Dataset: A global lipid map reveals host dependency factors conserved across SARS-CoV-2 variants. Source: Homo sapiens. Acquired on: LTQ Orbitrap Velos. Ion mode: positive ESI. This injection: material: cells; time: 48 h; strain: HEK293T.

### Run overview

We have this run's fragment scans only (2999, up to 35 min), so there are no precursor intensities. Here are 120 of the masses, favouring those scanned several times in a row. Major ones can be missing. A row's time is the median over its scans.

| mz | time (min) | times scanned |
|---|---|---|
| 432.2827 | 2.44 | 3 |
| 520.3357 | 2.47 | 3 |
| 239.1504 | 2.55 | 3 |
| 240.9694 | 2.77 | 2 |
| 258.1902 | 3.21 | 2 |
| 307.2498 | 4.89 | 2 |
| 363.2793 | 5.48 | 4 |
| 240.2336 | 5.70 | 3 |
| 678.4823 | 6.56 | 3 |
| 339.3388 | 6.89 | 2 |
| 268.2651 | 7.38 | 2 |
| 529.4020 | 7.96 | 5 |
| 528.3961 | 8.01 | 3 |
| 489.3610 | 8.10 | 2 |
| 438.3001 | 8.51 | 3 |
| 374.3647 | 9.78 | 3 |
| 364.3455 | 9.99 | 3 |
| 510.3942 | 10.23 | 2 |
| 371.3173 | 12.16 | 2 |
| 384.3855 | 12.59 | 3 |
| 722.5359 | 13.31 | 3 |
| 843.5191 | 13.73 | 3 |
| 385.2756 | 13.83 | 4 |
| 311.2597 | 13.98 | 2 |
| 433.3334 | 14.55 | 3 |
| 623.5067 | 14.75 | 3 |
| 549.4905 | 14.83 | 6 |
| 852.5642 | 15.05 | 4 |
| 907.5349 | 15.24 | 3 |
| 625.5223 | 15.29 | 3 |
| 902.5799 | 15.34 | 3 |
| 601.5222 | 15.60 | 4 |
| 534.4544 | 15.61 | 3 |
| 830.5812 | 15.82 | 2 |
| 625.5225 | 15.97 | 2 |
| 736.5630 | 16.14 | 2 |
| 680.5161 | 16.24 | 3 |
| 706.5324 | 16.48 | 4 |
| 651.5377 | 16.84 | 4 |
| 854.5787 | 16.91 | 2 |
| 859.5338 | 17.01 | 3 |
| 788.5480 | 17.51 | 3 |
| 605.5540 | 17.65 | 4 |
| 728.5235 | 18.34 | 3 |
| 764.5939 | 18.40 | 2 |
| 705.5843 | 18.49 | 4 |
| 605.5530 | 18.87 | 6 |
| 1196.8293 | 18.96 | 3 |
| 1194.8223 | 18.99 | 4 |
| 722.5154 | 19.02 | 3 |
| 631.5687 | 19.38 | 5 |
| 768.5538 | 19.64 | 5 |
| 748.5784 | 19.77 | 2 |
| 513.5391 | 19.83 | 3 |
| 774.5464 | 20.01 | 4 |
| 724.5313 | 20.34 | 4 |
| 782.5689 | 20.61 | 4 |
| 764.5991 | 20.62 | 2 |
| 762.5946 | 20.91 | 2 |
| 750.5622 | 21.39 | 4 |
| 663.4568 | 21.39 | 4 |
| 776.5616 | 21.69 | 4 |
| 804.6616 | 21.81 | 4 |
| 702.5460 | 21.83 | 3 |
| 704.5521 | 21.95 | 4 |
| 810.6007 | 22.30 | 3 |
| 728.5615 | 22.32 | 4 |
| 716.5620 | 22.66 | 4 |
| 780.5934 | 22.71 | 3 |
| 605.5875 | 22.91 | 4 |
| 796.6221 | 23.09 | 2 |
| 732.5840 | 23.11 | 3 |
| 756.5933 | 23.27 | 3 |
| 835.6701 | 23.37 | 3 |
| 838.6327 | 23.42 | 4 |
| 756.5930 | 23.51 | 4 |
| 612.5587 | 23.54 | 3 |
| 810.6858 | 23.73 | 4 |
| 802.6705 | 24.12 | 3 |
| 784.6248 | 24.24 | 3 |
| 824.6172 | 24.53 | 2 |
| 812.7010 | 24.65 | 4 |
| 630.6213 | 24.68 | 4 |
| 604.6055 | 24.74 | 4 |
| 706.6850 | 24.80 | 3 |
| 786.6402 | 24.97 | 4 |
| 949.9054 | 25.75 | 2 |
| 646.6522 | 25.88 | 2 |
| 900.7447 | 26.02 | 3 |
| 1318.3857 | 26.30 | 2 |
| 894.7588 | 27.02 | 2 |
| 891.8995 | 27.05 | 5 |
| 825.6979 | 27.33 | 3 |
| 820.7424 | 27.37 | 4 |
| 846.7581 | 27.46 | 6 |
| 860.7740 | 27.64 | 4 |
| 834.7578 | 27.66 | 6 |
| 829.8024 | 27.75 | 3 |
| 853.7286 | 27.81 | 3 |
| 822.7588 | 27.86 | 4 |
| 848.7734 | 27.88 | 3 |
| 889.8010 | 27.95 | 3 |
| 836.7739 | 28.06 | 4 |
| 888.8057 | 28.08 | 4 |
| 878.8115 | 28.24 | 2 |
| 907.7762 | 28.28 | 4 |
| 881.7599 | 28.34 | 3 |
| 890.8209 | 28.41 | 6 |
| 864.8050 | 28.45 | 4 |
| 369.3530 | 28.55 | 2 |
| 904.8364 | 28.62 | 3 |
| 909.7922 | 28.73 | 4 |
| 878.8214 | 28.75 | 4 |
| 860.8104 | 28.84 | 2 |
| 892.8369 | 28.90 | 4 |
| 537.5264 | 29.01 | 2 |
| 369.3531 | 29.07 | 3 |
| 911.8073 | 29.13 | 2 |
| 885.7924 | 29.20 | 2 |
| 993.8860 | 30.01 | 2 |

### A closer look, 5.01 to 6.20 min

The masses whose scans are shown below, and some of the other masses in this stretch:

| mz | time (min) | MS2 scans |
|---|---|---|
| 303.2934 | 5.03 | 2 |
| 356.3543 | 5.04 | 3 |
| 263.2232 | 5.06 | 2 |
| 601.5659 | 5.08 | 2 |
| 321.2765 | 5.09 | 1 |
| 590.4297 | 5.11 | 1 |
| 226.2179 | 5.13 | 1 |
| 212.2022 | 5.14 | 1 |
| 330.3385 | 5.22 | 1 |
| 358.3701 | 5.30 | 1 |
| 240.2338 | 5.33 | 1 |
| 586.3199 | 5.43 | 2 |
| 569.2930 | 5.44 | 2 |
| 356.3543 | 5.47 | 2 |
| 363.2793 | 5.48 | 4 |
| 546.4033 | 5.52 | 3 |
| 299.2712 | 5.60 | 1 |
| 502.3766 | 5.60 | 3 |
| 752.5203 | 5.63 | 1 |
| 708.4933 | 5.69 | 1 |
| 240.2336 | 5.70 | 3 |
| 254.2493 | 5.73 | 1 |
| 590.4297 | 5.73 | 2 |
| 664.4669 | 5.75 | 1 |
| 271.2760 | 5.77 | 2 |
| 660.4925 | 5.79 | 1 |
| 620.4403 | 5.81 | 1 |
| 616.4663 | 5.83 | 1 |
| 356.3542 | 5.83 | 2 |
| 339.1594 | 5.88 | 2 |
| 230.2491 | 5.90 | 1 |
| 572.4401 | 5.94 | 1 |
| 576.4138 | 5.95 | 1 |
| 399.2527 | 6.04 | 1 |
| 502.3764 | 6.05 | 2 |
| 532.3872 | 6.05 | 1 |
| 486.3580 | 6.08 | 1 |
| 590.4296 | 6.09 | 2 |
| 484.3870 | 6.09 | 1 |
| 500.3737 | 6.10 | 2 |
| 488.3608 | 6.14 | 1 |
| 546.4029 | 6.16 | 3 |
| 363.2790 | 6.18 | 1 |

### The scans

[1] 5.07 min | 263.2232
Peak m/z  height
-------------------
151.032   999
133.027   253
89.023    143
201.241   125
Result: The ion is C14H31O4+. A better scan would help confirm this. Much of the strong signal is not assigned to this ion.

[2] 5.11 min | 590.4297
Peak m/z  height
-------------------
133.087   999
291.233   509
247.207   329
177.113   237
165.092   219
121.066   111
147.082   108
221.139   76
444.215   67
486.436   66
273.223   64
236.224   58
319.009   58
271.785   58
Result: [M+NH4]+ of C31H56O9; a weak lead is CCCCCCCCCc1ccc(OCCOCCOCCOCCOCCOCCOCCOCCO)cc1 or something close to it.
Chance of each structure for C31H56O9 [M+NH4]+: CCCCCCCCCc1ccc(OCCOCCOCCOCCOCCOCCOCCOCCO)cc1 (0.29); CCC(C)CCC(CC)c1ccc(OCCOCCOCCOCCOCCOCCOCCOCCO)cc1 (0.04); CCCCCCC(C)(C)c1ccc(OCCOCCOCCOCCOCCOCCOCCOCCO)cc1 (0.04); CCCCC(CCCC)c1ccc(OCCOCCOCCOCCOCCOCCOCCOCCO)cc1 (0.03); something else (0.60)
Annotated peaks: 291.233 C19H31O2+; 273.223 C19H29O+; 247.207 C17H27O+; 165.092 C10H13O2+; 147.082 C10H11O+; 121.066 C8H9O+

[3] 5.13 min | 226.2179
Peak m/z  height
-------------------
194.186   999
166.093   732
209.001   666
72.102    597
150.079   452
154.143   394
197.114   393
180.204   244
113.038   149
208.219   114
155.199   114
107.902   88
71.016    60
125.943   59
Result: Best ion formula, uncertain: C14H28NO+. A better scan would help confirm this. Much of the strong signal is not assigned to this ion.

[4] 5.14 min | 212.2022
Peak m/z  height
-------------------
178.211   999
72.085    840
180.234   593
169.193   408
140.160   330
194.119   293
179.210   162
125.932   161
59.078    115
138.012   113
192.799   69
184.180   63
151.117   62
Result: Best ion formula, uncertain: C13H26NO+. A better scan would help confirm this. Much of the strong signal is not assigned to this ion.

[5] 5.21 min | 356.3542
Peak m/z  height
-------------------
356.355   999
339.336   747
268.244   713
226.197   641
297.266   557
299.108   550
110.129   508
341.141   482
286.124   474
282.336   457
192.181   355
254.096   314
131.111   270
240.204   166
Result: Best ion formula, uncertain: C22H46NO2+. Much of the strong signal is not assigned to this ion.

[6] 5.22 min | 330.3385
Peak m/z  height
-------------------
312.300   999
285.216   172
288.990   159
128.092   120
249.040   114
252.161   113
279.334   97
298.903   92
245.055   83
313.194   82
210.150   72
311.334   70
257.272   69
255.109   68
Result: Best ion formula, uncertain: C20H44NO2+. A better scan would help confirm this.

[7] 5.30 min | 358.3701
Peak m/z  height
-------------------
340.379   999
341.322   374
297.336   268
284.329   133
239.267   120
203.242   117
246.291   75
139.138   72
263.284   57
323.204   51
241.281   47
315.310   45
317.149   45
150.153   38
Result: Best ion formula, uncertain: C22H48NO2+. A better scan would help confirm this. Much of the strong signal is not assigned to this ion.

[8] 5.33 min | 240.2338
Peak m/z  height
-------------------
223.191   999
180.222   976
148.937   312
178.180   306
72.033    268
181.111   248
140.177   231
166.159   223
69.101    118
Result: Best ion formula, uncertain: C15H30NO+. A better scan would help confirm this. Much of the strong signal is not assigned to this ion.

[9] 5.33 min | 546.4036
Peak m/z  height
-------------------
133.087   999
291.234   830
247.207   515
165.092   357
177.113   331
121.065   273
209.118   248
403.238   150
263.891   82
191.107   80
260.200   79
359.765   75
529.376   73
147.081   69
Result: [M+NH4]+ of C29H52O8; a weak lead is CCCCCCCCCc1ccc(OCCOCCOCCOCCOCCOCCOCCO)cc1 or something close to it.
Chance of each structure for C29H52O8 [M+NH4]+: CCCCCCCCCc1ccc(OCCOCCOCCOCCOCCOCCOCCO)cc1 (0.21); CCCCCCC(C)(C)c1ccc(OCCOCCOCCOCCOCCOCCOCCO)cc1 (0.17); something else (0.62)
Annotated peaks: 529.376 C29H53O8+ (loss of NH3); 291.234 C19H31O2+; 247.207 C17H27O+; 209.118 C12H17O3+; 191.107 C12H15O2+; 165.092 C10H13O2+; 147.081 C10H11O+; 121.065 C8H9O+

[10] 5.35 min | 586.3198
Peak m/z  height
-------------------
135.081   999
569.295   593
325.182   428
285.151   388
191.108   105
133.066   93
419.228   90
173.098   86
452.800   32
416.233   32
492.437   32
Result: [M+NH4]+ of C36H40O6; a weak lead is CC(C)(c1ccc(O)cc1)c1ccc(OCC(O)COc2ccc(C(C)(C)c3ccc(OCC4CO4)cc3)cc2)cc1 or something close to it.
Chance of each structure for C36H40O6 [M+NH4]+: CC(C)(c1ccc(O)cc1)c1ccc(OCC(O)COc2ccc(C(C)(C)c3ccc(OCC4CO4)cc3)cc2)cc1 (0.39); CC1(C)c2ccc(cc2)OCC(O)COc2ccc(cc2)C(C)(C)c2ccc(cc2)OCC(O)COc2ccc1cc2 (0.32); something else (0.29)
Annotated peaks: 569.295 C36H41O6+ (loss of NH3); 325.182 C21H25O3+; 285.151 C18H21O3+; 191.108 C12H15O2+; 173.098 C12H13O+; 135.081 C9H11O+; 133.066 C9H9O+

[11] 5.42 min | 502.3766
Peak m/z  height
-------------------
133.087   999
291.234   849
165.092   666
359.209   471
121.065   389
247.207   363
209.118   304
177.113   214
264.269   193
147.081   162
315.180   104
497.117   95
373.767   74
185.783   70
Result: [M+NH4]+ of C27H48O7; a weak lead is CCCCCCCCCc1ccc(OCCOCCOCCOCCOCCOCCO)cc1 or something close to it.
Chance of each structure for C27H48O7 [M+NH4]+: CCCCCCCCCc1ccc(OCCOCCOCCOCCOCCOCCO)cc1 (0.37); CCCCCCC(C)(C)c1ccc(OCCOCCOCCOCCOCCOCCO)cc1 (0.29); CCC(C)CCC(CC)c1ccc(OCCOCCOCCOCCOCCOCCO)cc1 (0.04); something else (0.30)
Annotated peaks: 359.209 C18H31O7+; 264.269 C18H34N+; 247.207 C17H27O+; 209.118 C12H17O3+; 165.092 C10H13O2+; 147.081 C10H11O+; 121.065 C8H9O+

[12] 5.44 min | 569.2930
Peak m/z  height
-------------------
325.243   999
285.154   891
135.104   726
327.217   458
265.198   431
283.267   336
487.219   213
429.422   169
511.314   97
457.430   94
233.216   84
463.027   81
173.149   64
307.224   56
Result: Comes out with scan 10, and together they fit one molecule, C36H40O6, as [M+NH4]+ there and [M+H]+ here. That would make the ion C36H41O6+.

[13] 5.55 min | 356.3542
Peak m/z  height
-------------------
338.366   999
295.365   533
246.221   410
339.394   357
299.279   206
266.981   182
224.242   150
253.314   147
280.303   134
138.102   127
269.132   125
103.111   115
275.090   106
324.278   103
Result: Best ion formula, uncertain: C22H46NO2+. Much of the strong signal is not assigned to this ion.

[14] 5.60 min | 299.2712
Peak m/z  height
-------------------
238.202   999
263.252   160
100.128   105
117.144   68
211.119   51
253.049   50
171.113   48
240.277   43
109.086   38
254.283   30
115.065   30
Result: The ion is C17H35N2O2+. A better scan would help confirm this.

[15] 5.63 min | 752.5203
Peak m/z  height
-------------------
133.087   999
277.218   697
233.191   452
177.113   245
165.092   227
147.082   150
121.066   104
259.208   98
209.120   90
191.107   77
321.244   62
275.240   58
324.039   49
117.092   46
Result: [M+NH4]+ of C38H70O13; a weak lead is CC(C)(C)CC(C)(C)c1ccc(OCCOCCOCCOCCOCCOCCOCCOCCOCCOCCOCCOCCO)cc1 or something close to it.
Chance of each structure for C38H70O13 [M+NH4]+: CC(C)(C)CC(C)(C)c1ccc(OCCOCCOCCOCCOCCOCCOCCOCCOCCOCCOCCOCCO)cc1 (0.42); CCCCCCCCc1ccc(OCCOCCOCCOCCOCCOCCOCCOCCOCCOCCOCCOCCO)cc1 (0.17); something else (0.41)
Annotated peaks: 321.244 C20H33O3+; 277.218 C18H29O2+; 259.208 C18H27O+; 233.191 C16H25O+; 191.107 C12H15O2+; 177.113 C8H17O4+; 165.092 C10H13O2+; 147.082 C10H11O+; 133.087 C6H13O3+; 121.066 C8H9O+; 117.092 C6H13O2+

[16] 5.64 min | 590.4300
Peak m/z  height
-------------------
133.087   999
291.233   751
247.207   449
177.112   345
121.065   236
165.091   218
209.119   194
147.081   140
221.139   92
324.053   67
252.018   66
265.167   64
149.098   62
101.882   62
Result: [M+NH4]+ of C31H56O9; a weak lead is CCCCCCCCCc1ccc(OCCOCCOCCOCCOCCOCCOCCOCCO)cc1 or something close to it.
Chance of each structure for C31H56O9 [M+NH4]+: CCCCCCCCCc1ccc(OCCOCCOCCOCCOCCOCCOCCOCCO)cc1 (0.29); CCC(C)CCC(CC)c1ccc(OCCOCCOCCOCCOCCOCCOCCOCCO)cc1 (0.04); CCCCCCC(C)(C)c1ccc(OCCOCCOCCOCCOCCOCCOCCOCCO)cc1 (0.04); CCCCC(CCCC)c1ccc(OCCOCCOCCOCCOCCOCCOCCOCCO)cc1 (0.03); something else (0.60)
Annotated peaks: 291.233 C19H31O2+; 265.167 C12H25O6+; 247.207 C17H27O+; 209.119 C12H17O3+; 165.091 C10H13O2+; 147.081 C10H11O+; 121.065 C8H9O+

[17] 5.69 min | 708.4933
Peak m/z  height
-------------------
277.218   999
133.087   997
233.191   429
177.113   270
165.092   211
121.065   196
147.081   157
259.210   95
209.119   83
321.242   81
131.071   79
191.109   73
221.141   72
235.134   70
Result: Ion C36H70NO12+, likely [M+NH4]+ of C36H66O12; structure open.
Chance of each structure for C36H66O12 [M+NH4]+: Octoxynol-11, CC(C)(C)CC(C)(C)c1ccc(OCCOCCOCCOCCOCCOCCOCCOCCOCCOCCOCCO)cc1 (0.44); CCCCCCCCc1ccc(OCCOCCOCCOCCOCCOCCOCCOCCOCCOCCOCCO)cc1 (0.20); something else (0.36)
Annotated peaks: 277.218 C18H29O2+; 235.134 C14H19O3+; 233.191 C16H25O+; 209.119 C12H17O3+; 177.113 C8H17O4+; 165.092 C10H13O2+; 147.081 C10H11O+; 133.087 C6H13O3+; 131.071 C6H11O3+; 121.065 C8H9O+

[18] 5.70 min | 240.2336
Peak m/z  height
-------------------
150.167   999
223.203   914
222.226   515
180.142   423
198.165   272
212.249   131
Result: Best ion formula, uncertain: C15H30NO+. A better scan would help confirm this. Much of the strong signal is not assigned to this ion.

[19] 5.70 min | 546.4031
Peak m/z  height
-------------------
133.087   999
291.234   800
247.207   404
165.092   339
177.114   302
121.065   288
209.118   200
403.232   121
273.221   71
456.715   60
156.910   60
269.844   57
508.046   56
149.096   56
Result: [M+NH4]+ of C29H52O8; a weak lead is CCCCCCCCCc1ccc(OCCOCCOCCOCCOCCOCCOCCO)cc1 or something close to it.
Chance of each structure for C29H52O8 [M+NH4]+: CCCCCCCCCc1ccc(OCCOCCOCCOCCOCCOCCOCCO)cc1 (0.21); CCCCCCC(C)(C)c1ccc(OCCOCCOCCOCCOCCOCCOCCO)cc1 (0.17); something else (0.62)
Annotated peaks: 291.234 C19H31O2+; 247.207 C17H27O+; 209.118 C12H17O3+; 165.092 C10H13O2+; 149.096 C10H13O+; 121.065 C8H9O+

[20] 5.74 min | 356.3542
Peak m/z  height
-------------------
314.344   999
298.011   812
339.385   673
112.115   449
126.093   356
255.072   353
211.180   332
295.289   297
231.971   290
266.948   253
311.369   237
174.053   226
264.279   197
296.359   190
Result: The ion is C22H46NO2+. Much of the strong signal is not assigned to this ion.

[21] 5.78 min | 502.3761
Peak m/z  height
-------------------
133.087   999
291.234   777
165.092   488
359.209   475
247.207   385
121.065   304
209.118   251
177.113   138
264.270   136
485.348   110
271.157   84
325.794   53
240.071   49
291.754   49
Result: [M+NH4]+ of C27H48O7; a weak lead is CCCCCCCCCc1ccc(OCCOCCOCCOCCOCCOCCO)cc1 or something close to it. Likely class: Benzene and substituted derivatives.
Chance of each structure for C27H48O7 [M+NH4]+: CCCCCCCCCc1ccc(OCCOCCOCCOCCOCCOCCO)cc1 (0.37); CCCCCCC(C)(C)c1ccc(OCCOCCOCCOCCOCCOCCO)cc1 (0.29); CCC(C)CCC(CC)c1ccc(OCCOCCOCCOCCOCCOCCO)cc1 (0.04); something else (0.30)
Annotated peaks: 485.348 C27H49O7+ (loss of NH3); 359.209 C18H31O7+; 264.270 C18H34N+; 247.207 C17H27O+; 209.118 C12H17O3+; 165.092 C10H13O2+; 121.065 C8H9O+

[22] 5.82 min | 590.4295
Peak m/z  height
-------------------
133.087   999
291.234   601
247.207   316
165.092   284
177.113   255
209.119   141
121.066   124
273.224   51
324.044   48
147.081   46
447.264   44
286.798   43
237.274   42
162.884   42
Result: [M+NH4]+ of C31H56O9; a weak lead is CCCCCCCCCc1ccc(OCCOCCOCCOCCOCCOCCOCCOCCO)cc1 or something close to it.
Chance of each structure for C31H56O9 [M+NH4]+: CCCCCCCCCc1ccc(OCCOCCOCCOCCOCCOCCOCCOCCO)cc1 (0.29); CCC(C)CCC(CC)c1ccc(OCCOCCOCCOCCOCCOCCOCCOCCO)cc1 (0.04); CCCCCCC(C)(C)c1ccc(OCCOCCOCCOCCOCCOCCOCCOCCO)cc1 (0.04); CCCCC(CCCC)c1ccc(OCCOCCOCCOCCOCCOCCOCCOCCO)cc1 (0.03); something else (0.60)
Annotated peaks: 291.234 C19H31O2+; 247.207 C17H27O+; 209.119 C12H17O3+; 165.092 C10H13O2+; 147.081 C10H11O+; 121.066 C8H9O+

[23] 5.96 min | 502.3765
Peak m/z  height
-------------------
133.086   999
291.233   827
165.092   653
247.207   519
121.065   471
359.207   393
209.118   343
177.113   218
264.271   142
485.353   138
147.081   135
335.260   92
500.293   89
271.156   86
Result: [M+NH4]+ of C27H48O7; a weak lead is CCCCCCCCCc1ccc(OCCOCCOCCOCCOCCOCCO)cc1 or something close to it.
Chance of each structure for C27H48O7 [M+NH4]+: CCCCCCCCCc1ccc(OCCOCCOCCOCCOCCOCCO)cc1 (0.37); CCCCCCC(C)(C)c1ccc(OCCOCCOCCOCCOCCOCCO)cc1 (0.29); CCC(C)CCC(CC)c1ccc(OCCOCCOCCOCCOCCOCCO)cc1 (0.04); something else (0.30)
Annotated peaks: 359.207 C18H31O7+; 271.156 C14H23O5+; 264.271 C18H34N+; 247.207 C17H27O+; 209.118 C12H17O3+; 165.092 C10H13O2+; 147.081 C10H11O+; 121.065 C8H9O+

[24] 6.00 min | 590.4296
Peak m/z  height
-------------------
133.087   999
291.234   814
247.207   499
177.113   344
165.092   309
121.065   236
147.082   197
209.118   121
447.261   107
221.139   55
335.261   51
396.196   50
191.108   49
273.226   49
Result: [M+NH4]+ of C31H56O9; a weak lead is CCCCCCCCCc1ccc(OCCOCCOCCOCCOCCOCCOCCOCCO)cc1 or something close to it.
Chance of each structure for C31H56O9 [M+NH4]+: CCCCCCCCCc1ccc(OCCOCCOCCOCCOCCOCCOCCOCCO)cc1 (0.29); CCC(C)CCC(CC)c1ccc(OCCOCCOCCOCCOCCOCCOCCOCCO)cc1 (0.04); CCCCCCC(C)(C)c1ccc(OCCOCCOCCOCCOCCOCCOCCOCCO)cc1 (0.04); CCCCC(CCCC)c1ccc(OCCOCCOCCOCCOCCOCCOCCOCCO)cc1 (0.03); something else (0.60)
Annotated peaks: 447.261 C22H39O9+; 291.234 C19H31O2+; 247.207 C17H27O+; 209.118 C12H17O3+; 191.108 C12H15O2+; 165.092 C10H13O2+; 147.082 C10H11O+; 121.065 C8H9O+

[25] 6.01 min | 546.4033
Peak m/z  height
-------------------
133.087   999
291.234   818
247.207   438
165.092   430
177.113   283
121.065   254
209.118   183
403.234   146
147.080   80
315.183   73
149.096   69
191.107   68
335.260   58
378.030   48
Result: [M+NH4]+ of C29H52O8; a weak lead is CCCCCCCCCc1ccc(OCCOCCOCCOCCOCCOCCOCCO)cc1 or something close to it.
Chance of each structure for C29H52O8 [M+NH4]+: CCCCCCCCCc1ccc(OCCOCCOCCOCCOCCOCCOCCO)cc1 (0.21); CCCCCCC(C)(C)c1ccc(OCCOCCOCCOCCOCCOCCOCCO)cc1 (0.17); something else (0.62)
Annotated peaks: 403.234 C20H35O8+; 291.234 C19H31O2+; 247.207 C17H27O+; 209.118 C12H17O3+; 191.107 C12H15O2+; 165.092 C10H13O2+; 149.096 C10H13O+; 147.080 C10H11O+; 121.065 C8H9O+

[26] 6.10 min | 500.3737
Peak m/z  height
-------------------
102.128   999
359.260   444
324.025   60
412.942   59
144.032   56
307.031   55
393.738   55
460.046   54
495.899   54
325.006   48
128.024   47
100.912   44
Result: Low-mass fragments fit 102.128 C6H16N+. Tentative formulas, best first: C31H50NO4+, score 0.10. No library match.

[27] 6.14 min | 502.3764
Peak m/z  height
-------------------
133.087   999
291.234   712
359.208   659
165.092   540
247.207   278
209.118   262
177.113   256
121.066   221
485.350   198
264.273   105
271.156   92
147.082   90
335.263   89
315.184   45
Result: [M+NH4]+ of C27H48O7; a weak lead is CCCCCCCCCc1ccc(OCCOCCOCCOCCOCCOCCO)cc1 or something close to it. Likely class: Benzene and substituted derivatives.
Chance of each structure for C27H48O7 [M+NH4]+: CCCCCCCCCc1ccc(OCCOCCOCCOCCOCCOCCO)cc1 (0.37); CCCCCCC(C)(C)c1ccc(OCCOCCOCCOCCOCCOCCO)cc1 (0.29); CCC(C)CCC(CC)c1ccc(OCCOCCOCCOCCOCCOCCO)cc1 (0.04); something else (0.30)
Annotated peaks: 485.350 C27H49O7+ (loss of NH3); 359.208 C18H31O7+; 271.156 C14H23O5+; 247.207 C17H27O+; 209.118 C12H17O3+; 165.092 C10H13O2+; 147.082 C10H11O+; 121.066 C8H9O+

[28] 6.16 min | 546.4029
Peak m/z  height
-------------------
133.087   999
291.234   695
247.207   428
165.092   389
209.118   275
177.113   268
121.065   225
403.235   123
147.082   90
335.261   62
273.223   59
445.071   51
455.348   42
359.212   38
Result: [M+NH4]+ of C29H52O8; a weak lead is CCCCCCCCCc1ccc(OCCOCCOCCOCCOCCOCCOCCO)cc1 or something close to it.
Chance of each structure for C29H52O8 [M+NH4]+: CCCCCCCCCc1ccc(OCCOCCOCCOCCOCCOCCOCCO)cc1 (0.21); CCCCCCC(C)(C)c1ccc(OCCOCCOCCOCCOCCOCCOCCO)cc1 (0.17); something else (0.62)
Annotated peaks: 403.235 C20H35O8+; 291.234 C19H31O2+; 273.223 C19H29O+; 247.207 C17H27O+; 209.118 C12H17O3+; 165.092 C10H13O2+; 147.082 C10H11O+; 121.065 C8H9O+

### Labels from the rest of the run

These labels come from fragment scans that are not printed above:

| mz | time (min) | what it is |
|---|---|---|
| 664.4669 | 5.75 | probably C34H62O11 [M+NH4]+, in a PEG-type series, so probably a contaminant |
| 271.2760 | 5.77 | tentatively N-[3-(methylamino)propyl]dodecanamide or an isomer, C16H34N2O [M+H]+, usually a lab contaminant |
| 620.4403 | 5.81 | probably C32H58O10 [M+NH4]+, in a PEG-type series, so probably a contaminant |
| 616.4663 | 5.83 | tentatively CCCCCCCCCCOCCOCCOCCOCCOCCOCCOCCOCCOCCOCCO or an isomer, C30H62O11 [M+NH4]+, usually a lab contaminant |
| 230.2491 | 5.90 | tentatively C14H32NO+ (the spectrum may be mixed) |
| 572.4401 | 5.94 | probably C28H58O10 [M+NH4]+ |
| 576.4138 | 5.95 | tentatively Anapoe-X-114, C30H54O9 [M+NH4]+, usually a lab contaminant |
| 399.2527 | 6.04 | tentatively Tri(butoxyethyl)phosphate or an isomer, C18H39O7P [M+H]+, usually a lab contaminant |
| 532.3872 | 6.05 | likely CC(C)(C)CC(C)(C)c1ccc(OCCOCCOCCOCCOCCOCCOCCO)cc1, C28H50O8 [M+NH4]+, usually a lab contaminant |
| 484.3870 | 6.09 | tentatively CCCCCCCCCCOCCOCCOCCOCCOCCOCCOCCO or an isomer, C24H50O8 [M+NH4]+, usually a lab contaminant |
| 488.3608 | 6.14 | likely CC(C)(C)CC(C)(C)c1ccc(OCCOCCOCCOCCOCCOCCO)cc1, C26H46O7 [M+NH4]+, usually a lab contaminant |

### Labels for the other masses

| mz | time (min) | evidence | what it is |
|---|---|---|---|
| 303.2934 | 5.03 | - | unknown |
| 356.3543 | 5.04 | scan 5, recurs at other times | tentatively C22H46NO2+ (the spectrum may be mixed) (perhaps background, or a peak's tail) |
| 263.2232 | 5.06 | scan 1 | probably C14H31O4+ (the spectrum may be mixed) |
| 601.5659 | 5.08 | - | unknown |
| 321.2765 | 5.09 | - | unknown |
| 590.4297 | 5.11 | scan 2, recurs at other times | tentatively CCCCCCCCCc1ccc(OCCOCCOCCOCCOCCOCCOCCOCCO)cc1 or an isomer, C31H56O9 [M+NH4]+, usually a lab contaminant (perhaps background, or a peak's tail) |
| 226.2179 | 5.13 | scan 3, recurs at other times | tentatively C14H28NO+ (the spectrum may be mixed) (perhaps background, or a peak's tail) |
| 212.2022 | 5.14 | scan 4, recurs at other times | tentatively C13H26NO+ (the spectrum may be mixed) (perhaps background, or a peak's tail) |
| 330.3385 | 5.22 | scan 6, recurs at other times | tentatively C20H44NO2+ (perhaps background, or a peak's tail) |
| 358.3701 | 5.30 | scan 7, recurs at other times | tentatively C22H48NO2+ (the spectrum may be mixed) (perhaps background, or a peak's tail) |
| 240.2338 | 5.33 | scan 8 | tentatively C15H30NO+ (the spectrum may be mixed) |
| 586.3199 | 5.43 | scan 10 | tentatively CC(C)(c1ccc(O)cc1)c1ccc(OCC(O)COc2ccc(C(C)(C)c3ccc(OCC4CO4)cc3)cc2)cc1 or an isomer, C36H40O6 [M+NH4]+, usually a lab contaminant |
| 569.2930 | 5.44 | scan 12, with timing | probably [M+H]+ of the molecule that gives 586.3199 (C36H40O6), usually a lab contaminant |
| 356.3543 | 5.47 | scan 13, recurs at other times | tentatively C22H46NO2+ (the spectrum may be mixed) (perhaps background, or a peak's tail) |
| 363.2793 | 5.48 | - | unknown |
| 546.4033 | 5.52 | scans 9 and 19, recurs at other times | tentatively CCCCCCCCCc1ccc(OCCOCCOCCOCCOCCOCCOCCO)cc1 or an isomer, C29H52O8 [M+NH4]+, usually a lab contaminant (perhaps background, or a peak's tail) |
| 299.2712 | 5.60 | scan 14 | probably C17H35N2O2+ |
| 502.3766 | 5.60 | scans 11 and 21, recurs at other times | tentatively CCCCCCCCCc1ccc(OCCOCCOCCOCCOCCOCCO)cc1 or an isomer, C27H48O7 [M+NH4]+, usually a lab contaminant (perhaps background, or a peak's tail) |
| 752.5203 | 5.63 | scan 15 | tentatively CC(C)(C)CC(C)(C)c1ccc(OCCOCCOCCOCCOCCOCCOCCOCCOCCOCCOCCOCCO)cc1 or an isomer, C38H70O13 [M+NH4]+, usually a lab contaminant |
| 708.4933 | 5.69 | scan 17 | probably C36H66O12 [M+NH4]+, in a PEG-type series, so probably a contaminant |
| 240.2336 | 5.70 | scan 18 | tentatively C15H30NO+ (the spectrum may be mixed) |
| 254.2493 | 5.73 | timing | probably [M+H-NH3]+ of the molecule that gives 271.2760 (tentatively N-[3-(methylamino)propyl]dodecanamide or an isomer), usually a lab contaminant |
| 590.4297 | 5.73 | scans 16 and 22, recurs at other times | tentatively CCCCCCCCCc1ccc(OCCOCCOCCOCCOCCOCCOCCOCCO)cc1 or an isomer, C31H56O9 [M+NH4]+, usually a lab contaminant (perhaps background, or a peak's tail) |
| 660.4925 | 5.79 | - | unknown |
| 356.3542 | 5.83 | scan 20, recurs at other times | probably C22H46NO2+ (the spectrum may be mixed) (perhaps background, or a peak's tail) |
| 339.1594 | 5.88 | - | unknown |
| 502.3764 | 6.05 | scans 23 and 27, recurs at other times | tentatively CCCCCCCCCc1ccc(OCCOCCOCCOCCOCCOCCO)cc1 or an isomer, C27H48O7 [M+NH4]+, usually a lab contaminant (perhaps background, or a peak's tail) |
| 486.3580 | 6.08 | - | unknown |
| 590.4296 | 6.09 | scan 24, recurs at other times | tentatively CCCCCCCCCc1ccc(OCCOCCOCCOCCOCCOCCOCCOCCO)cc1 or an isomer, C31H56O9 [M+NH4]+, usually a lab contaminant (perhaps background, or a peak's tail) |
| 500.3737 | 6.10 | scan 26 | unknown |
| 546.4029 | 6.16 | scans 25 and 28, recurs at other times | tentatively CCCCCCCCCc1ccc(OCCOCCOCCOCCOCCOCCOCCO)cc1 or an isomer, C29H52O8 [M+NH4]+, usually a lab contaminant (perhaps background, or a peak's tail) |
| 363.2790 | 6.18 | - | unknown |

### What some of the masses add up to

- At 5.43 min, 2 masses probably come from one molecule, tentatively CC(C)(c1ccc(O)cc1)c1ccc(OCC(O)COc2ccc(C(C)(C)c3ccc(OCC4CO4)cc3)cc2)cc1 or an isomer (C36H40O6), usually a lab contaminant: 586.3199 [M+NH4]+ and 569.2930 [M+H]+.
- At 5.77 min, 2 masses probably come from one molecule, tentatively N-[3-(methylamino)propyl]dodecanamide or an isomer (C16H34N2O), usually a lab contaminant: 271.2760 [M+H]+ and 254.2493 [M+H-NH3]+.